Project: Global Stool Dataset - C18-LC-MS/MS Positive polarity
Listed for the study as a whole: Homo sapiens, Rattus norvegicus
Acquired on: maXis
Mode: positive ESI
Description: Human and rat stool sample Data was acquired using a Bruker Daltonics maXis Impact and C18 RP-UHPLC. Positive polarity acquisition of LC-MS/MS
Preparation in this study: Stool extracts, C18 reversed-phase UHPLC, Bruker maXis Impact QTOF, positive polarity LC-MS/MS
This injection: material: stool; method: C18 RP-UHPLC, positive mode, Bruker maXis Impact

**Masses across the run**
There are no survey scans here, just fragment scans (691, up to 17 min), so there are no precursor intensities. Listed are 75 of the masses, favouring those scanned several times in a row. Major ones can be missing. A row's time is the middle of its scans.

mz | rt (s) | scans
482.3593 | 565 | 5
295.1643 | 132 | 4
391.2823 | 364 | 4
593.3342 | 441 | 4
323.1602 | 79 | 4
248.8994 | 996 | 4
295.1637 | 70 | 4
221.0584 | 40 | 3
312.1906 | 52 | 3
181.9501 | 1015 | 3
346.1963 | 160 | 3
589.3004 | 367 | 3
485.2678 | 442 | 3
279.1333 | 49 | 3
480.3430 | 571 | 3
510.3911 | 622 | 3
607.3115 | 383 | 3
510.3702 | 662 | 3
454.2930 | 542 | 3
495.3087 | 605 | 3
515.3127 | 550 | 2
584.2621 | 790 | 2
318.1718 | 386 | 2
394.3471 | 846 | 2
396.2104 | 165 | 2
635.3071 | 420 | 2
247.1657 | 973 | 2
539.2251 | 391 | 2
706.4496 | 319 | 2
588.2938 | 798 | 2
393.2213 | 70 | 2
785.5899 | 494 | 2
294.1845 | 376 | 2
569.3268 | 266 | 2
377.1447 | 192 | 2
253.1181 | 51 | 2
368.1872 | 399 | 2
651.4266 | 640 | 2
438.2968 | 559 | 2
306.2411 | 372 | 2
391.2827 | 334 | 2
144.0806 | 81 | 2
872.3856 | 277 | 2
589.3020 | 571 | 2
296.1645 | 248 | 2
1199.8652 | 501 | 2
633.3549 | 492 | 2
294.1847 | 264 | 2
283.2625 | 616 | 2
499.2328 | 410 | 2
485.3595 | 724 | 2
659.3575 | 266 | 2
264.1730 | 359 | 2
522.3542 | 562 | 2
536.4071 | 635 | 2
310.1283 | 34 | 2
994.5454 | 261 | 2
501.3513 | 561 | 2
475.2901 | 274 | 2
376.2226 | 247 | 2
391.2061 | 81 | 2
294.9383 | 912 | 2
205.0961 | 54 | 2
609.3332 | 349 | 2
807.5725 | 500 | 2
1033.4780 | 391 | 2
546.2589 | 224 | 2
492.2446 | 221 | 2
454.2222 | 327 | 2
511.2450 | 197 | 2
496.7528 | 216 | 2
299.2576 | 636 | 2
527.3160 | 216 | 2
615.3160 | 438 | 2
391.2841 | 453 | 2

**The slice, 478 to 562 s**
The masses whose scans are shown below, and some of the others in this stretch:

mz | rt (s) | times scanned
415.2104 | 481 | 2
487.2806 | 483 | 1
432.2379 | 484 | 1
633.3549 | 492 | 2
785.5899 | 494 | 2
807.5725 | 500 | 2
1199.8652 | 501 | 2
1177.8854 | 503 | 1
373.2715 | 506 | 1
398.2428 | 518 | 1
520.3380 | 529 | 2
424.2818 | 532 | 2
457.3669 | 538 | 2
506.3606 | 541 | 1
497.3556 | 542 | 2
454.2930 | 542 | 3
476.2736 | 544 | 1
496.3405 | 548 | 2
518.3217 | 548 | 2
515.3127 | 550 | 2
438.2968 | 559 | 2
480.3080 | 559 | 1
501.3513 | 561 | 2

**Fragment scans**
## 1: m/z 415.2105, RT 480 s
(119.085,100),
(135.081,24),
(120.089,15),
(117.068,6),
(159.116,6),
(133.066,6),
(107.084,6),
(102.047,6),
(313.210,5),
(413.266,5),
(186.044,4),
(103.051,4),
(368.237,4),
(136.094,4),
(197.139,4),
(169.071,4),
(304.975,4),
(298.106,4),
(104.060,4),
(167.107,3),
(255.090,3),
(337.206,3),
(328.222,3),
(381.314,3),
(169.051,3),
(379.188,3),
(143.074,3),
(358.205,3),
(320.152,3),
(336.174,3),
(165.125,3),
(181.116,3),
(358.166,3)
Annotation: Ion C24H31O6+, likely [M+H]+ of C24H30O6; structure open. Estimated probability 0.78.
Peak formulas, by exact mass:
  107.084 = C8H11+
  119.085 = C9H11+
  159.116 = C12H15+
Structure candidates, most likely first:
  COCC(Cc1ccc(OC)c(OC)c1)C(COC)Cc1cc(OC)c2c(c1)OCO2 as [M+H-H2O]+ (0.15)
  Dimethyldibenzylidene sorbitol, Cc1ccc(C2OC3COC(c4ccc(C)c(C)c4)OC3C(C(O)CO)O2)cc1C as [M+H]+ (0.04)
  other (0.81)

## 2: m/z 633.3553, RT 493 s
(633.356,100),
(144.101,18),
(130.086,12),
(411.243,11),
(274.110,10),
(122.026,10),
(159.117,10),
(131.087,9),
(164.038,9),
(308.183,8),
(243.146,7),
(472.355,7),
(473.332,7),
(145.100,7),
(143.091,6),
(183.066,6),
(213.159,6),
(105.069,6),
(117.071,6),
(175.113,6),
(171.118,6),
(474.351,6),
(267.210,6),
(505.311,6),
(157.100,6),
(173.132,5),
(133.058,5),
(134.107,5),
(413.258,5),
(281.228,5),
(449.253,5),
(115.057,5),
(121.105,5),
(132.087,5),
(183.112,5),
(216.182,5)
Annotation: Fragments with one fitting formula: 173.132 C13H17+, 145.100 C11H13+, 105.069 C8H9+. No confident formula. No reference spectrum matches.

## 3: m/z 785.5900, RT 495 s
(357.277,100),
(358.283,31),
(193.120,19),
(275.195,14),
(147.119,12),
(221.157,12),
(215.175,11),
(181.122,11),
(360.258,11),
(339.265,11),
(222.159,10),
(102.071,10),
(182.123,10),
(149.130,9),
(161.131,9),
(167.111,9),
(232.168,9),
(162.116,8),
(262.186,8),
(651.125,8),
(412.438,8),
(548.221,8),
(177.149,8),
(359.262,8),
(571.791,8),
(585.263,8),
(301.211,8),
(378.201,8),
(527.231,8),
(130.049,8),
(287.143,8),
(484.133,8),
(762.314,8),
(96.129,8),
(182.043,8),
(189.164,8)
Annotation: Composition C48H81O8+; not identified further. Estimated probability 0.98.
Peak formulas, by exact mass:
  161.131 = C12H17+
  181.122 = C11H17O2+
  189.164 = C14H21+
  287.143 = C21H19O+
  339.265 = C24H35O+
  357.277 = C24H37O2+

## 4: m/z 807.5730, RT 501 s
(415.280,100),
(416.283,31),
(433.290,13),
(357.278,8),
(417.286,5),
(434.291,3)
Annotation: Composition C48H80NaO8+; not identified further. Estimated probability 0.97. Class: Steroids and steroid derivatives.
Peak formulas, by exact mass:
  357.278 = C24H37O2+

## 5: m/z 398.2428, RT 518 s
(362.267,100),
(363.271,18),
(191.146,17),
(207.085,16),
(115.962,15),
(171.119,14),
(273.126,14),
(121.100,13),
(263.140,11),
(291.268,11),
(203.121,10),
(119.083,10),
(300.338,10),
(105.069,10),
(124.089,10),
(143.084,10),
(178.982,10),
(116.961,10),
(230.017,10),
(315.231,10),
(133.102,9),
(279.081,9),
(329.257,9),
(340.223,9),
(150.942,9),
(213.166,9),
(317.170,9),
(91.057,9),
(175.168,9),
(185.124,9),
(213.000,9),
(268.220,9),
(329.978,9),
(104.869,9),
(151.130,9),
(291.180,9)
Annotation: Neutral losses: HCl to 362.267. Fragments with one fitting formula: 105.069 C8H9+. No confident formula. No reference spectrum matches.

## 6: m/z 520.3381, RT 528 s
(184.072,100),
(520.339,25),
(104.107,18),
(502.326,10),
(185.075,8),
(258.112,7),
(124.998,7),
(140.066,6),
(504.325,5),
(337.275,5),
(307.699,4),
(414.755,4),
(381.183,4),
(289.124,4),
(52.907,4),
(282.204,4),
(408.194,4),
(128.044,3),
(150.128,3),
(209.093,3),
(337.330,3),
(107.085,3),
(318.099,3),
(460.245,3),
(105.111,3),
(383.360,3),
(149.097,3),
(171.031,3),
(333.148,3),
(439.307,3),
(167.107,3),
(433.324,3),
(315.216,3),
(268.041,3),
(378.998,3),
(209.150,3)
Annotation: Level 3: LPC 18:2 | C26H50NO7P | [M+H]+.
Peak formulas, by exact mass:
  104.107 = C5H14NO+
  184.072 = C5H15NO4P+
  258.112 = C15H16NO3+
  502.326 = C26H49NO6P+ (loss of H2O)
  520.339 = precursor

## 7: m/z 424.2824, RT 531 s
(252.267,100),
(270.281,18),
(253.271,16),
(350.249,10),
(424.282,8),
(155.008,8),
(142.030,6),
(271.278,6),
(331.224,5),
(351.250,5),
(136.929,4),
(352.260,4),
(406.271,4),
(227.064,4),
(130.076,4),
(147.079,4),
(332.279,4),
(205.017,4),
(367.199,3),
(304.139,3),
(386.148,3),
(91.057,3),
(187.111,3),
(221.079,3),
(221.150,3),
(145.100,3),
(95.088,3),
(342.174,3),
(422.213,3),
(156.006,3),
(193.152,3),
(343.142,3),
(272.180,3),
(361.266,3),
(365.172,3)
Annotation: Tentative composition C20H43NO6P+. A better scan would help confirm this. Estimated probability 0.80.
Peak formulas, by exact mass:
  252.267 = C17H34N+
  352.260 = C17H39NO4P+ (loss of C3H4O2)
  406.271 = C20H41NO5P+ (loss of H2O)
  424.282 = precursor

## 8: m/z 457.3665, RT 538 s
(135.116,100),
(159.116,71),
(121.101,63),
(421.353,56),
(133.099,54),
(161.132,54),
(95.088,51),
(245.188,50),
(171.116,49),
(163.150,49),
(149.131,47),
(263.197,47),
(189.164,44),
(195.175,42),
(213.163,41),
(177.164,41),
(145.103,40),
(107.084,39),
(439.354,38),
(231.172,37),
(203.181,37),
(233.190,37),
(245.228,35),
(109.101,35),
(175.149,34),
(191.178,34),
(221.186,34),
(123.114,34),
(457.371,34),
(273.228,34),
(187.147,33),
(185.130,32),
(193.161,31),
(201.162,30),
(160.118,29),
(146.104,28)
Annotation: Composition C30H49O3+; not identified further. Estimated probability 1.00.
Peak formulas, by exact mass:
  107.084 = C8H11+
  109.101 = C8H13+
  121.101 = C9H13+
  135.116 = C10H15+
  159.116 = C12H15+
  161.132 = C12H17+
  171.116 = C13H15+
  177.164 = C13H21+
  187.147 = C14H19+
  189.164 = C14H21+
  191.178 = C14H23+
  201.162 = C15H21+
  213.163 = C16H21+
  231.172 = C16H23O+
  233.190 = C16H25O+
  245.188 = C17H25O+
  439.354 = C30H47O2+ (loss of H2O)
  457.371 = precursor

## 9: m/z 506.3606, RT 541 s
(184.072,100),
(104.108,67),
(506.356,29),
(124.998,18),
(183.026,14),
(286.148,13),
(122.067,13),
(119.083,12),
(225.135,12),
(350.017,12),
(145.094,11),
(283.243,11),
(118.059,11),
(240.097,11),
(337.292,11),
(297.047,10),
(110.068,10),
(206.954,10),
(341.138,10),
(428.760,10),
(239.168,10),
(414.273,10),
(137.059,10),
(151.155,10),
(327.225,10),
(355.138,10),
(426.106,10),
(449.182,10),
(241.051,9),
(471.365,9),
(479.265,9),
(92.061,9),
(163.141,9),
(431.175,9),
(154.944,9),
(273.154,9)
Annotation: Composition C26H53NO6P+; not identified further.

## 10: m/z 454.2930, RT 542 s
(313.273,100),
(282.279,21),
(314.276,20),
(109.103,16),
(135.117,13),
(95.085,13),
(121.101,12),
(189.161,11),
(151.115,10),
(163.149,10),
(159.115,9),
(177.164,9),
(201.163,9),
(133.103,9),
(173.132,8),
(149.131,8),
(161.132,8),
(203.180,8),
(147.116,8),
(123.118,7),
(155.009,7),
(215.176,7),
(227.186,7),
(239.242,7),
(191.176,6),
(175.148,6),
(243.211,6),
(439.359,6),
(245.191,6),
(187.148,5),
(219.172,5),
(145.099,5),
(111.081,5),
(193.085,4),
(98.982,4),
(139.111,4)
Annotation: LPE 16:0, C21H44NO7P, [M+H]+; lysophosphatidylethanolamine by its class-specific fragments.
Peak formulas, by exact mass:
  95.085 = C7H11+
  111.081 = C7H11O+
  121.101 = C9H13+
  135.117 = C10H15+
  139.111 = C9H15O+
  147.116 = C11H15+
  155.009 = C3H8O5P+
  161.132 = C12H17+
  173.132 = C13H17+
  175.148 = C13H19+
  177.164 = C13H21+
  187.148 = C14H19+
  193.085 = C11H13O3+
  201.163 = C15H21+
  219.172 = C15H23O+
  282.279 = C18H36NO+
  313.273 = C19H37O3+

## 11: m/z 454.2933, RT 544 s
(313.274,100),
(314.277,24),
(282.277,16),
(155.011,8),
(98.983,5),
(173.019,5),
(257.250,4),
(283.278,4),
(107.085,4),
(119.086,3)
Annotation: Level 3: LPE 16:0 | C21H44NO7P | [M+H]+. The spectrum gives chain length, not branching or attachment site.
Peak formulas, by exact mass:
  98.983 = H4O4P+
  155.011 = C3H8O5P+
  173.019 = C3H10O6P+
  282.277 = C18H36NO+
  313.274 = C19H37O3+

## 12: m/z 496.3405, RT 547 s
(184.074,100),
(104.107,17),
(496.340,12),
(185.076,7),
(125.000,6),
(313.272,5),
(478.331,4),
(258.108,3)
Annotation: Fragments are those of a lysophosphatidylcholine. Mass fits LPC 16:0, C24H50NO7P, as [M+H]+. The spectrum gives chain length, not branching or attachment site.
Peak formulas, by exact mass:
  104.107 = C5H14NO+
  125.000 = C2H6O4P+
  184.074 = C5H15NO4P+
  313.272 = C19H37O3+
  496.340 = precursor

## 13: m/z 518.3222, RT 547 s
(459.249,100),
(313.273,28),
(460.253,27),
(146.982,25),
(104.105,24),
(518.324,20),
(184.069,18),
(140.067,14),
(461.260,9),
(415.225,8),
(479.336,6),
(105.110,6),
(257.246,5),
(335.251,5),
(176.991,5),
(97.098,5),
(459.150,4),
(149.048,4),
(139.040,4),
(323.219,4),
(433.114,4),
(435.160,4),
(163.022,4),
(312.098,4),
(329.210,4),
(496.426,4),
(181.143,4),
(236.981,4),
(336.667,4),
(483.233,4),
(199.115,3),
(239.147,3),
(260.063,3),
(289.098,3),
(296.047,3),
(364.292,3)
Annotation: Appears at about the same time as scan 12, and together they fit one molecule, C24H50NO7P, as [M+H]+ there and [M+Na]+ here. Lipid LPC 16:0 (C24H50NO7P, [M+Na]+); chains and positions are not fixed. Estimated probability 0.91.
Peak formulas, by exact mass:
  104.105 = C5H14NO+
  140.067 = C5H11NNaO2+
  176.991 = C3H7NaO5P+
  257.246 = C16H33O2+
  313.273 = C19H37O3+
  459.249 = C21H41NaO7P+ (loss of C3H9N)
  461.260 = C21H43NaO7P+ (loss of C3H7N)
  518.324 = precursor

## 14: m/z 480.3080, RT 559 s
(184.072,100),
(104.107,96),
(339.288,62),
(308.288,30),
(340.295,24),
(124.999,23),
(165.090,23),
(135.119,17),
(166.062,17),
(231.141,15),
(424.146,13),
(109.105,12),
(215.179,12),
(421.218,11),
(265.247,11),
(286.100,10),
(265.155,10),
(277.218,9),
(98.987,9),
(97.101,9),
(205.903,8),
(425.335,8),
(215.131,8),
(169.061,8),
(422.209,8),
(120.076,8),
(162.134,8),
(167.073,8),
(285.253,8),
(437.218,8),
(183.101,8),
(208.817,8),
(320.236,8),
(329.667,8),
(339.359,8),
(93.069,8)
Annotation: Composition C23H47NO7P+; not identified further. Estimated probability 0.98. Class: Glycerophospholipids.
Peak formulas, by exact mass:
  93.069 = C7H9+
  97.101 = C7H13+
  104.107 = C5H14NO+
  124.999 = C2H6O4P+
  165.090 = C10H13O2+
  166.062 = C5H13NO3P+
  169.061 = C5H14O4P+
  183.101 = C10H15O3+
  184.072 = C5H15NO4P+
  215.179 = C16H23+
  265.155 = C12H26O4P+
  339.288 = C21H39O3+

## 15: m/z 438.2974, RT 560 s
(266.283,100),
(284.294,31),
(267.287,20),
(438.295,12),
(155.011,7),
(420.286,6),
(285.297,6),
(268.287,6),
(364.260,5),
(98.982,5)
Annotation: Ion C21H45NO6P+, likely [M+H]+ of C21H44NO6P; structure open. Estimated probability 0.97. Class: Glycerophospholipids.
Peak formulas, by exact mass:
  155.011 = C3H8O5P+
  266.283 = C18H36N+
  284.294 = C18H38NO+
  364.260 = C18H39NO4P+ (loss of C3H6O2)
  420.286 = C21H43NO5P+ (loss of H2O)
  438.295 = precursor

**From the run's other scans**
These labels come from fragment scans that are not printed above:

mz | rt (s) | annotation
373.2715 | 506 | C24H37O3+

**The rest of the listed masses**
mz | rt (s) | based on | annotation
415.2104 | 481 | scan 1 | probably C24H30O6 [M+H]+
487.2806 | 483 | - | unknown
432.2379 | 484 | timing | probably [M+NH4]+ of the molecule that gives 415.2104 (C24H30O6)
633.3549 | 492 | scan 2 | unknown
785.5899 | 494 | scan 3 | C48H81O8+
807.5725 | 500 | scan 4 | C48H80NaO8+
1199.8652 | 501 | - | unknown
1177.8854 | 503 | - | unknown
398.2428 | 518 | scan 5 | unknown
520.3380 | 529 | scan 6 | LPC 18:2, C26H50NO7P [M+H]+
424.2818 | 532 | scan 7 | tentatively C20H43NO6P+
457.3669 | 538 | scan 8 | C30H49O3+
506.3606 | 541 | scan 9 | probably C26H53NO6P+
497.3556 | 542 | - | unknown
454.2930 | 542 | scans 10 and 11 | LPE 16:0, C21H44NO7P [M+H]+
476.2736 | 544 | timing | probably [M+Na]+ of the molecule that gives 454.2930 (LPE 16:0)
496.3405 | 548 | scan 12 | LPC 16:0, C24H50NO7P [M+H]+
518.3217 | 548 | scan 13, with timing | probably [M+Na]+ of the molecule that gives 496.3405 (LPC 16:0)
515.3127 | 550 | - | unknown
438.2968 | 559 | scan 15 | probably C21H44NO6P [M+H]+
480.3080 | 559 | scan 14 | C23H47NO7P+
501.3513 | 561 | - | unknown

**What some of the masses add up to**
- At 481 s, 2 masses probably come from one molecule, C24H30O6: 415.2104 [M+H]+ and 432.2379 [M+NH4]+.
- At 542 s, 2 masses probably come from one molecule, LPE 16:0 (C21H44NO7P): 454.2930 [M+H]+ and 476.2736 [M+Na]+.
- At 548 s, 2 masses probably come from one molecule, LPC 16:0 (C24H50NO7P): 496.3405 [M+H]+ and 518.3217 [M+Na]+.